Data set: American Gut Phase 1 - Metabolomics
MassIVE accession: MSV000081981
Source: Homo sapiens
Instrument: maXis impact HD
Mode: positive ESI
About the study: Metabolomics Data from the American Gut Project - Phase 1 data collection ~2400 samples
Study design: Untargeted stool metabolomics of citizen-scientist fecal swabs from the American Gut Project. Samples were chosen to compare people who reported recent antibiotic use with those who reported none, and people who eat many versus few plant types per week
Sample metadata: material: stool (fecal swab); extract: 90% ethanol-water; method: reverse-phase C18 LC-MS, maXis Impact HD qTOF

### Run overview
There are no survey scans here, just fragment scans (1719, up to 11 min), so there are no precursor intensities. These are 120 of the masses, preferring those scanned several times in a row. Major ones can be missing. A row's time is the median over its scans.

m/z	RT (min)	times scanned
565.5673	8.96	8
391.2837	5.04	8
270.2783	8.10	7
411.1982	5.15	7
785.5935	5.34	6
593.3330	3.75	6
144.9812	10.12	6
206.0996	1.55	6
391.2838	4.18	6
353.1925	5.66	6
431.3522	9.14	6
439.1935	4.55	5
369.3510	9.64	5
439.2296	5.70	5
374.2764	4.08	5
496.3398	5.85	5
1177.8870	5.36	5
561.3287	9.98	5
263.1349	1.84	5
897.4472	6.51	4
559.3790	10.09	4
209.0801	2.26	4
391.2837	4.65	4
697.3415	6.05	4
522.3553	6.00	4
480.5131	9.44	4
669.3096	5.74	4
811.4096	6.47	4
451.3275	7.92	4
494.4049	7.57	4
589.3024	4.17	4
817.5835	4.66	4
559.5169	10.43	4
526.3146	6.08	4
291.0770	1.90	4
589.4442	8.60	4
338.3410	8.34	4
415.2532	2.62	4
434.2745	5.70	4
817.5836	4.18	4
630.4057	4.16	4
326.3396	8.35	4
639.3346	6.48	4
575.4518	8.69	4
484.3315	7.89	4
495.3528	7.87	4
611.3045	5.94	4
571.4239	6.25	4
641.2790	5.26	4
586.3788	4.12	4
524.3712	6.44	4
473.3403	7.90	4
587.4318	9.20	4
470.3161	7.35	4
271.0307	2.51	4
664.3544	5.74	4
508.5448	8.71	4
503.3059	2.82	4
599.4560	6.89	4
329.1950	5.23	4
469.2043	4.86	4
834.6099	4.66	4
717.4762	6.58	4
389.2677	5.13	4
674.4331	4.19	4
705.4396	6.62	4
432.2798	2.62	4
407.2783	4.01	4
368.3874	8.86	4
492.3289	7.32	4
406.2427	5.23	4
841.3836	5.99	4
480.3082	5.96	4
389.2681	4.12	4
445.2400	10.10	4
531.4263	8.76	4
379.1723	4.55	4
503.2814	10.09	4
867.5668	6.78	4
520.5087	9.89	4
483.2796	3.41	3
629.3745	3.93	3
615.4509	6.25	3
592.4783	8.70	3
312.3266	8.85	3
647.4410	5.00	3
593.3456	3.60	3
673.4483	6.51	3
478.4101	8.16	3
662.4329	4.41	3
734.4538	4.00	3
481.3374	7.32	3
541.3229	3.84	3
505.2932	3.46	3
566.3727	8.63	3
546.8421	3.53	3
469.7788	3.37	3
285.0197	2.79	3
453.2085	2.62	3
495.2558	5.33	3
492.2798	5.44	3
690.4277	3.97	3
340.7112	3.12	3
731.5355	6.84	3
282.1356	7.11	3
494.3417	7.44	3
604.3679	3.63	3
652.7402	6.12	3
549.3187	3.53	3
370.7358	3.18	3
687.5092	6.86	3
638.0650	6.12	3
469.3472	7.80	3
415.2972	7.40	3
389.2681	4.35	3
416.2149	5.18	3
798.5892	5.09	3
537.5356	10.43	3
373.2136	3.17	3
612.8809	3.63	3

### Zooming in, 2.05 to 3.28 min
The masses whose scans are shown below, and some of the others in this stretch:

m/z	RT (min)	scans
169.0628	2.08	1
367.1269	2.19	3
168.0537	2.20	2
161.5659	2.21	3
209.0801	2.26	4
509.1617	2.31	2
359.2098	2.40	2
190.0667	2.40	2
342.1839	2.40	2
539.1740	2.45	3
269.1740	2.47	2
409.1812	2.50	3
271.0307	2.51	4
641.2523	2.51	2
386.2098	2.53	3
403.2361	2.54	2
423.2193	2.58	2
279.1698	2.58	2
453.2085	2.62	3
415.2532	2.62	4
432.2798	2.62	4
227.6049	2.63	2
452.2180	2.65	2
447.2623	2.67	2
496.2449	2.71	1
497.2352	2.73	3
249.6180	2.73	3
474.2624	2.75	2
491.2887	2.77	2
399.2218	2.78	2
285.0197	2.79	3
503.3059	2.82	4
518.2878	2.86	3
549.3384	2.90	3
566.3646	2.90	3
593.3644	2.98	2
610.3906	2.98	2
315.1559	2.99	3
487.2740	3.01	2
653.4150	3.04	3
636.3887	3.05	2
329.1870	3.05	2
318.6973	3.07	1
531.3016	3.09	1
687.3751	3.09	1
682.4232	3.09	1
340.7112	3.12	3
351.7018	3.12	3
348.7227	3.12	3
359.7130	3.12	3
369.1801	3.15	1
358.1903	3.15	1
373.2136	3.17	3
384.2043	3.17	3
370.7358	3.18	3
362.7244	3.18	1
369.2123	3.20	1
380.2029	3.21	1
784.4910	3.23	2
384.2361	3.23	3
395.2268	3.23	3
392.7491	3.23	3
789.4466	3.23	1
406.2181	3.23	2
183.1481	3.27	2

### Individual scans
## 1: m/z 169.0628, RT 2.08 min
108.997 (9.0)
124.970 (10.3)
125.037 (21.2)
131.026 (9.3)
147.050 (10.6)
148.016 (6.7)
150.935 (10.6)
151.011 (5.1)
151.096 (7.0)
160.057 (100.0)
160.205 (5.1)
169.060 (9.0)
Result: Best ion formula, uncertain: C4H13N2O3S+. May be an in-source fragment. Some main peaks are unassigned, so the spectrum may be mixed.

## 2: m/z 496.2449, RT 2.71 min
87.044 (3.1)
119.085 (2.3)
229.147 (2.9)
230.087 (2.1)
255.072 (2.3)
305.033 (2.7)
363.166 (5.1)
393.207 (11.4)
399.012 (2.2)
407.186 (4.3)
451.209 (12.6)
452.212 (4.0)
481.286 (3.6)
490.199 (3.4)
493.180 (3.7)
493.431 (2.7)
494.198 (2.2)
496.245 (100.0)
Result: Fragments with one fitting formula: 119.085 C9H11+, 87.044 C4H7O2+. No formula scored well. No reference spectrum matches.

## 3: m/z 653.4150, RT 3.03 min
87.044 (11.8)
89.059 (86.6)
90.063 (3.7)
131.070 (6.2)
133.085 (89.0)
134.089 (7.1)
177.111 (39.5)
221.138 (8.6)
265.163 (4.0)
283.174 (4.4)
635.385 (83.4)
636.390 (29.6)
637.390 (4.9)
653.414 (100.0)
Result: Fragments with one fitting formula: 89.059 C4H9O2+, 87.044 C4H7O2+. Possible markers: 89.059 (polyethylene glycol unit). No formula scored well. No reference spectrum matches.

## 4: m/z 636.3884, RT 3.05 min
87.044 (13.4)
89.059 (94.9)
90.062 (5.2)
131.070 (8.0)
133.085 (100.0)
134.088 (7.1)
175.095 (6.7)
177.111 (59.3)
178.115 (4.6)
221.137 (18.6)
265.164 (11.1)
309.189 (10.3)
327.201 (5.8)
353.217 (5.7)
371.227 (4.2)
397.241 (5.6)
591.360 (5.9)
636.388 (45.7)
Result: Fragments with one fitting formula: 89.059 C4H9O2+, 87.044 C4H7O2+. Possible markers: 89.059 (polyethylene glycol unit). No formula scored well. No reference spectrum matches.

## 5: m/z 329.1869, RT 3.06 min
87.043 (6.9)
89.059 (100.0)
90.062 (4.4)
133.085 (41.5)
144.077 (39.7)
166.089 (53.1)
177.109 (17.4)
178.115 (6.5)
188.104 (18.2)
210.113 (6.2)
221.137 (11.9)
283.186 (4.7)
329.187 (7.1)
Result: Fragments with one fitting formula: 89.059 C4H9O2+, 87.043 C4H7O2+. Possible markers: 89.059 (polyethylene glycol unit). No formula scored well. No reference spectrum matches.

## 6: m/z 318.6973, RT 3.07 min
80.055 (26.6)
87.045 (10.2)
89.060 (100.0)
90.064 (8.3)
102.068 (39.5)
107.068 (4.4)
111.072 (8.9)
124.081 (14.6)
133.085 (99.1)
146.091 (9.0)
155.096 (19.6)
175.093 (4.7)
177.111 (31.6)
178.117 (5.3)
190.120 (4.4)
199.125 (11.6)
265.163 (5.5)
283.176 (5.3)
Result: Fragments with one fitting formula: 89.060 C4H9O2+. Possible markers: 89.060 (polyethylene glycol unit). No formula scored well. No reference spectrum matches.

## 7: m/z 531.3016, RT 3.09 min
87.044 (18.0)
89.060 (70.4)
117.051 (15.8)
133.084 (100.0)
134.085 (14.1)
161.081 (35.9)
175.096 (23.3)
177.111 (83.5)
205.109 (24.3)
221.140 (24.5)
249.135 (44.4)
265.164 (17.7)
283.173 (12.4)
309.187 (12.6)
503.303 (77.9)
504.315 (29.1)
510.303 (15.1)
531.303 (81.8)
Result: C23H47O13+; most likely C23H46O13 as [M+H]+. No structure assigned.
Assigned peaks:
- 87.044 C4H7O2+
- 89.060 C4H9O2+
- 133.084 C6H13O3+
- 161.081 C7H13O4+
- 175.096 C8H15O4+
- 177.111 C8H17O4+
- 265.164 C12H25O6+
- 283.173 C12H27O7+
- 503.303 C22H47O12+ (loss of CO)
- 531.303 C23H47O13+ (precursor)
Ranked candidates for C23H46O13 [M+H]+:
- O=C(O)CCOCCOCCOCCOCCOCCOCCOCCOCCOCCOCCO 39%
- COC(=O)COCCOCCOCCOCCOCCOCCOCCOCCOCCOCCO 12%
- CC(OCCOCCOCCOCCOCCOCCOCCOCCOCCOCCO)C(=O)O 9%
- something else 40%

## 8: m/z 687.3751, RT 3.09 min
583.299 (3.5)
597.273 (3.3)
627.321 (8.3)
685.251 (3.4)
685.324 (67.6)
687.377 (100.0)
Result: Best ion formula, uncertain: C29H60NaO16+. Another ion of the same compound would help confirm this.

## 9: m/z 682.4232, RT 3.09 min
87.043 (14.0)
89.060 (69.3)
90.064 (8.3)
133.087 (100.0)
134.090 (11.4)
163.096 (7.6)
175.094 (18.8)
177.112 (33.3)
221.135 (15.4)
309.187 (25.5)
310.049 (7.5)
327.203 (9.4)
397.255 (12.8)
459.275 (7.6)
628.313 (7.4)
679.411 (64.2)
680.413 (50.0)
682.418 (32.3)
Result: Best ion formula, uncertain: C29H64NO16+.
Assigned peaks:
- 87.043 C4H7O2+
- 89.060 C4H9O2+
- 163.096 C7H15O4+
- 177.112 C8H17O4+
- 309.187 C14H29O7+
- 459.275 C20H43O11+
- 682.418 C29H64NO16+ (precursor)

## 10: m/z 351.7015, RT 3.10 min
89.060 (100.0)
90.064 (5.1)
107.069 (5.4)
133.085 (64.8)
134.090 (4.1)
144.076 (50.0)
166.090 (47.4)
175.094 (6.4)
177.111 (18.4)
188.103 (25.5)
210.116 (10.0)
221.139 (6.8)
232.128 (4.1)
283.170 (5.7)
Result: Fragments with one fitting formula: 107.069 C4H11O3+, 89.060 C4H9O2+. Possible markers: 89.060 (polyethylene glycol unit). No formula scored well. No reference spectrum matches.

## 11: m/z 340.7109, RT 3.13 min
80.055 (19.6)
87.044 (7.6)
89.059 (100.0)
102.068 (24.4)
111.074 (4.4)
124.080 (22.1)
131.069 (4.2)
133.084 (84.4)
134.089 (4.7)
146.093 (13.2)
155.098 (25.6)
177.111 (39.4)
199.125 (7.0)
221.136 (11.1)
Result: Fragments with one fitting formula: 89.059 C4H9O2+, 87.044 C4H7O2+. Possible markers: 89.059 (polyethylene glycol unit). No formula scored well. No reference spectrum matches.

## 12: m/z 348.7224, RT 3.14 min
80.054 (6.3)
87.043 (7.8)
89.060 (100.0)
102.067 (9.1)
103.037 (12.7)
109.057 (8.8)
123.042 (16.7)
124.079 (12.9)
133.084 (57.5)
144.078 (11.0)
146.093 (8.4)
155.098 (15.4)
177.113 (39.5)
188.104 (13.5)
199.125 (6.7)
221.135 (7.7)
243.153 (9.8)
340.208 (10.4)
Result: Fragments with one fitting formula: 103.037 C4H7O3+, 89.060 C4H9O2+, 87.043 C4H7O2+. Possible markers: 89.060 (polyethylene glycol unit). No formula scored well. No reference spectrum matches.

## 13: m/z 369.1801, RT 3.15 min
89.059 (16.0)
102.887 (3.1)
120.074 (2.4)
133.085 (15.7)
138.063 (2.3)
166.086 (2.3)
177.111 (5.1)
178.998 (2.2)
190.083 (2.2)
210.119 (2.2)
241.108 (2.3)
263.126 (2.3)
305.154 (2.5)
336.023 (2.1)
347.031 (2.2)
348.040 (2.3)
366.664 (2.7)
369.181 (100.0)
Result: C21H25N2O4+; most likely C21H24N2O4 as [M+H]+. No structure assigned.

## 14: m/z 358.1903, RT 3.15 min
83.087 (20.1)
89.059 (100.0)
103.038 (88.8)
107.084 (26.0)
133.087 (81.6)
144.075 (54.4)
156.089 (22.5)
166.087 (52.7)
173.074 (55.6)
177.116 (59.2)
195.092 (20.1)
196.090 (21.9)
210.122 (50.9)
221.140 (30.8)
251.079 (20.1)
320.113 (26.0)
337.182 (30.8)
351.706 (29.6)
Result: Fragments with one fitting formula: 166.087 C9H12NO2+, 144.075 C5H10N3O2+, 103.038 C4H7O3+, 89.059 C4H9O2+. Possible markers: 89.059 (polyethylene glycol unit). No formula scored well. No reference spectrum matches.

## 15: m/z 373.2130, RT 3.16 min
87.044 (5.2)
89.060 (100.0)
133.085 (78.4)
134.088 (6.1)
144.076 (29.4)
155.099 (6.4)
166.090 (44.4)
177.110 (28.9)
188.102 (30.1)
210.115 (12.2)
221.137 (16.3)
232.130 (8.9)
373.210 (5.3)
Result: Reads as magnesium adduct ion (MgC11H33N4O8+).

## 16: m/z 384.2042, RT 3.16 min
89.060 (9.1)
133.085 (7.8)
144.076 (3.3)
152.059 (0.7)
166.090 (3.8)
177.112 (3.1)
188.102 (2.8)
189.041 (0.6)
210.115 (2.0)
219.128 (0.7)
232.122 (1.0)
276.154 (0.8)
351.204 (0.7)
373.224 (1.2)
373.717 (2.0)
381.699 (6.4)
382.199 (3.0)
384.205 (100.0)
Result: Fragments with one fitting formula: 144.076 C5H10N3O2+, 89.060 C4H9O2+. Possible markers: 89.060 (polyethylene glycol unit). No formula scored well. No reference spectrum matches.

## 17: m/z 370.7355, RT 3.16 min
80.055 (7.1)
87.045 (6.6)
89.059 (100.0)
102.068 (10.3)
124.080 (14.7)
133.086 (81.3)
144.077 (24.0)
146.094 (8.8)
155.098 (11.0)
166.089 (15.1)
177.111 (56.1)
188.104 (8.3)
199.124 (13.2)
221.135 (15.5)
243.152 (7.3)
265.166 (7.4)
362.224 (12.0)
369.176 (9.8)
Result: Fragments with one fitting formula: 89.059 C4H9O2+, 87.045 C4H7O2+. Possible markers: 89.059 (polyethylene glycol unit). No formula scored well. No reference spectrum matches.

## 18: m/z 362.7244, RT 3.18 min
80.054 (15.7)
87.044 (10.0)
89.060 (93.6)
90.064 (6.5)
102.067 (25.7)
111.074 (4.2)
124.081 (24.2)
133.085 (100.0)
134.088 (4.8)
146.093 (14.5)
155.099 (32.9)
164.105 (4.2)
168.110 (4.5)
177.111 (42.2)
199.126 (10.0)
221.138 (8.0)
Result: Fragments with one fitting formula: 89.060 C4H9O2+, 87.044 C4H7O2+. Possible markers: 89.060 (polyethylene glycol unit). No formula scored well. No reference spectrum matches.

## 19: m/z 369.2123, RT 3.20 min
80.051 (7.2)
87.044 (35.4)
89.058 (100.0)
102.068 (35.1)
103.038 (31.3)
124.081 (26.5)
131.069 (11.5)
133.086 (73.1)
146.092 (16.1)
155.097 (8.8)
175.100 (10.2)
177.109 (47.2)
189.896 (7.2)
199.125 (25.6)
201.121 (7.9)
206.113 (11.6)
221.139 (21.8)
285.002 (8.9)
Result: Reads as magnesium adduct ion (MgC15H36NO5Cl+).

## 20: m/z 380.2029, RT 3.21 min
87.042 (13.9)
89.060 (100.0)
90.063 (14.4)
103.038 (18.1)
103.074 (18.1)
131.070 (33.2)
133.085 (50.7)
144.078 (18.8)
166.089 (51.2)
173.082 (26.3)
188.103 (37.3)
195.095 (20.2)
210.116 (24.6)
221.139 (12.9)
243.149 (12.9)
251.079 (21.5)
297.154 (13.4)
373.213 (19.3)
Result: Reads as magnesium adduct ion (MgC17H30N3O5+).

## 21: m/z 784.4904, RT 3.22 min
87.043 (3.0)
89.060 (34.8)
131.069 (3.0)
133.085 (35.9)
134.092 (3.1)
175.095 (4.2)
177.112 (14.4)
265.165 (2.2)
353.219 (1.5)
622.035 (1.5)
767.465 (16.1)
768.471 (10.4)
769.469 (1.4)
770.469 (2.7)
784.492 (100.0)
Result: [M+NH4]+ of C34H70O18, probably HO-PEG17-OH, OCCOCCOCCOCCOCCOCCOCCOCCOCCOCCOCCOCCOCCOCCOCCOCCOCCO.
Assigned peaks:
- 87.043 C4H7O2+
- 89.060 C4H9O2+ (*CCOCCO)
- 131.069 C6H11O3+
- 133.085 C6H13O3+ (*CCOCCOCCO)
- 175.095 C8H15O4+
- 177.112 C8H17O4+ (*CCOCCOCCOCCO)
- 265.165 C12H25O6+ (*CCOCCOCCOCCOCCOCCO)
- 767.465 C34H71O18+ (loss of NH3)
- 784.492 C34H74NO18+ (precursor)
Ranked candidates for C34H70O18 [M+NH4]+:
- HO-PEG17-OH, OCCOCCOCCOCCOCCOCCOCCOCCOCCOCCOCCOCCOCCOCCOCCOCCOCCO 80%
- something else 20%

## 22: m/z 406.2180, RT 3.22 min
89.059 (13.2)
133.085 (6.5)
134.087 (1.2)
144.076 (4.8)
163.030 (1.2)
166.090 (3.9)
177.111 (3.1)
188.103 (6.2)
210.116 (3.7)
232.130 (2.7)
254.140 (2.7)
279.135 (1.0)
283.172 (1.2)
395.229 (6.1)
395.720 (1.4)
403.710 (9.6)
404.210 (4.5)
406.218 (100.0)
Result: Reads as magnesium adduct ion (MgC16H35N4O4Cl+).

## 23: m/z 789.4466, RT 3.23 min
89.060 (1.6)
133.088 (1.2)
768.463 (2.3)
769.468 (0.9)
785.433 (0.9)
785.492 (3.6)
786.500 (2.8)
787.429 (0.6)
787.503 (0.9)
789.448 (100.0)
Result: Comes out with scan 21, and together they fit one molecule, C34H70O18, as [M+NH4]+ there and [M+Na]+ here. That would make the ion C34H70NaO18+.

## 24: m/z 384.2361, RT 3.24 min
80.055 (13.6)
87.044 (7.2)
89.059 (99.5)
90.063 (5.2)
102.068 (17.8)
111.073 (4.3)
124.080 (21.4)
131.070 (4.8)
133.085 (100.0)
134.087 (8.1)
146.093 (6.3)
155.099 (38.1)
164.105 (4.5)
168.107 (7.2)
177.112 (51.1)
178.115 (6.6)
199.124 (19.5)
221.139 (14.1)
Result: Best ion formula, uncertain: C20H34NO6+. Another ion of the same compound would help confirm this.
Assigned peaks:
- 87.044 C4H7O2+
- 89.059 C4H9O2+
- 131.070 C6H11O3+
- 133.085 C6H13O3+
- 177.112 C8H17O4+
- 221.139 C13H19NO2+•

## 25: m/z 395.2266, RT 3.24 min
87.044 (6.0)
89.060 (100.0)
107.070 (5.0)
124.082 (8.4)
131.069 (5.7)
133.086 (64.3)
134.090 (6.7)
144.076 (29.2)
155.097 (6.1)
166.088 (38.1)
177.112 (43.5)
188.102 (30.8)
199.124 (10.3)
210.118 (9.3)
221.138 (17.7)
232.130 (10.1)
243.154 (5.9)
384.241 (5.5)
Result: Fragments with one fitting formula: 89.060 C4H9O2+, 87.044 C4H7O2+. Possible markers: 89.060 (polyethylene glycol unit). No formula scored well. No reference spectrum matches.

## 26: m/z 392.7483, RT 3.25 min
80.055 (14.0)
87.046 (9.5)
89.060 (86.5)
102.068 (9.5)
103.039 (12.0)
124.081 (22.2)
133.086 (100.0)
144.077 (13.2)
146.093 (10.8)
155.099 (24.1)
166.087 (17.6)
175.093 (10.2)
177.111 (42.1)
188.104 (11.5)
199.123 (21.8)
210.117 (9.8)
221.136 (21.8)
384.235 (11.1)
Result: Fragments with one fitting formula: 103.039 C4H7O3+, 89.060 C4H9O2+. Possible markers: 89.060 (polyethylene glycol unit). No formula scored well. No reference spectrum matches.

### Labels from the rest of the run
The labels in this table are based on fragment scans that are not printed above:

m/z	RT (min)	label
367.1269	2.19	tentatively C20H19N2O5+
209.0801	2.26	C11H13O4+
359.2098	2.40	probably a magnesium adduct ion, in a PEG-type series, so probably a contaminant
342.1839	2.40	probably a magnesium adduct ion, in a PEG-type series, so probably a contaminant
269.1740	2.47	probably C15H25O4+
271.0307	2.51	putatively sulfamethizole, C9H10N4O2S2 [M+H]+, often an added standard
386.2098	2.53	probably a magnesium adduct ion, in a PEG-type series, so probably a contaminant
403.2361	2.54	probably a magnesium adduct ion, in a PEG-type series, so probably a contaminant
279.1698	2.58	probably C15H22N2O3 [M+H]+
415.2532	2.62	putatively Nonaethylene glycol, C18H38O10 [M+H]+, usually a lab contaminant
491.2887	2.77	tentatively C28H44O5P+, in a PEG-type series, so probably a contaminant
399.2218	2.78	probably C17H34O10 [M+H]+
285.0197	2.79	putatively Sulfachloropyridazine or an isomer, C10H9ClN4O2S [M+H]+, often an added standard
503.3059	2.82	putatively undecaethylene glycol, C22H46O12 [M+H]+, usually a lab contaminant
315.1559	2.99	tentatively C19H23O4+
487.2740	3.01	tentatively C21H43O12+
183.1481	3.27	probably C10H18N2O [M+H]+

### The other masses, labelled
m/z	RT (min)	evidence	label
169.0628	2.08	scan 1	tentatively C4H13N2O3S+ (the spectrum may be mixed)
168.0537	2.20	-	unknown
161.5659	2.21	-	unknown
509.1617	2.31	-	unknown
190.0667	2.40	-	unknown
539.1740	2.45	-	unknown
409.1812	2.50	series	probably an ethoxylated polymer, in a series 44.026 Da apart in neutral mass
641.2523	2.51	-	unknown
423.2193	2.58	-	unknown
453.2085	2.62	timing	probably [M+K]+ of the molecule that gives 415.2532 (putatively Nonaethylene glycol), usually a lab contaminant
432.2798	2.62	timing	probably [M+NH4]+ of the molecule that gives 415.2532 (putatively Nonaethylene glycol), usually a lab contaminant
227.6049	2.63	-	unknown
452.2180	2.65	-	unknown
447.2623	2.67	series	probably an ethoxylated polymer, in a series 44.026 Da apart in neutral mass
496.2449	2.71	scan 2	unknown
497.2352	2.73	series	probably an ethoxylated polymer, in a series 44.026 Da apart in neutral mass
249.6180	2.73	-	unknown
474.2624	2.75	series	probably an ethoxylated polymer, in a series 44.026 Da apart in neutral mass
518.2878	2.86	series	probably an ethoxylated polymer, in a series 44.026 Da apart in neutral mass
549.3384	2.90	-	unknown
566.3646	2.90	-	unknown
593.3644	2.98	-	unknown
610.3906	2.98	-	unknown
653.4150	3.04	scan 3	unknown
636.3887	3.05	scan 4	unknown
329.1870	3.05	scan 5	unknown
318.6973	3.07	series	probably an ethoxylated polymer, in a series 44.026 Da apart in neutral mass
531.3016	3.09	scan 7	probably C23H46O13 [M+H]+
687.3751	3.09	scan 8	tentatively C29H60NaO16+
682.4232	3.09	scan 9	tentatively C29H64NO16+
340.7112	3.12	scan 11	unknown
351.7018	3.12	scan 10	unknown
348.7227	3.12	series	probably an ethoxylated polymer, in a series 44.026 Da apart in neutral mass
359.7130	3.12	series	probably an ethoxylated polymer, in a series 44.026 Da apart in neutral mass
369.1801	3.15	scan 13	probably C21H24N2O4 [M+H]+
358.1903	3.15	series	probably an ethoxylated polymer, in a series 44.026 Da apart in neutral mass
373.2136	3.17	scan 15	probably a magnesium adduct ion
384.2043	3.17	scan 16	unknown
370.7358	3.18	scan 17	unknown
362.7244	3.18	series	probably an ethoxylated polymer, in a series 44.026 Da apart in neutral mass
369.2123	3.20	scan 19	probably a magnesium adduct ion, in a PEG-type series, so probably a contaminant
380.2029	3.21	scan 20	probably a magnesium adduct ion, in a PEG-type series, so probably a contaminant
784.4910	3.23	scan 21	likely HO-PEG17-OH, C34H70O18 [M+NH4]+, usually a lab contaminant
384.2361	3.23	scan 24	tentatively C20H34NO6+
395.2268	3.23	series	probably an ethoxylated polymer, in a series 44.026 Da apart in neutral mass
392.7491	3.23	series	probably an ethoxylated polymer, in a series 44.026 Da apart in neutral mass
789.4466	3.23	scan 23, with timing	probably [M+Na]+ of the molecule that gives 784.4910 (likely HO-PEG17-OH), usually a lab contaminant
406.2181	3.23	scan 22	probably a magnesium adduct ion

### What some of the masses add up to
- At 2.62 min, 3 masses probably come from one molecule, putatively Nonaethylene glycol (C18H38O10), usually a lab contaminant: 415.2532 [M+H]+, 432.2798 [M+NH4]+ and 453.2085 [M+K]+.
- At 3.23 min, 2 masses probably come from one molecule, likely HO-PEG17-OH (C34H70O18), usually a lab contaminant: 784.4910 [M+NH4]+ and 789.4466 [M+Na]+.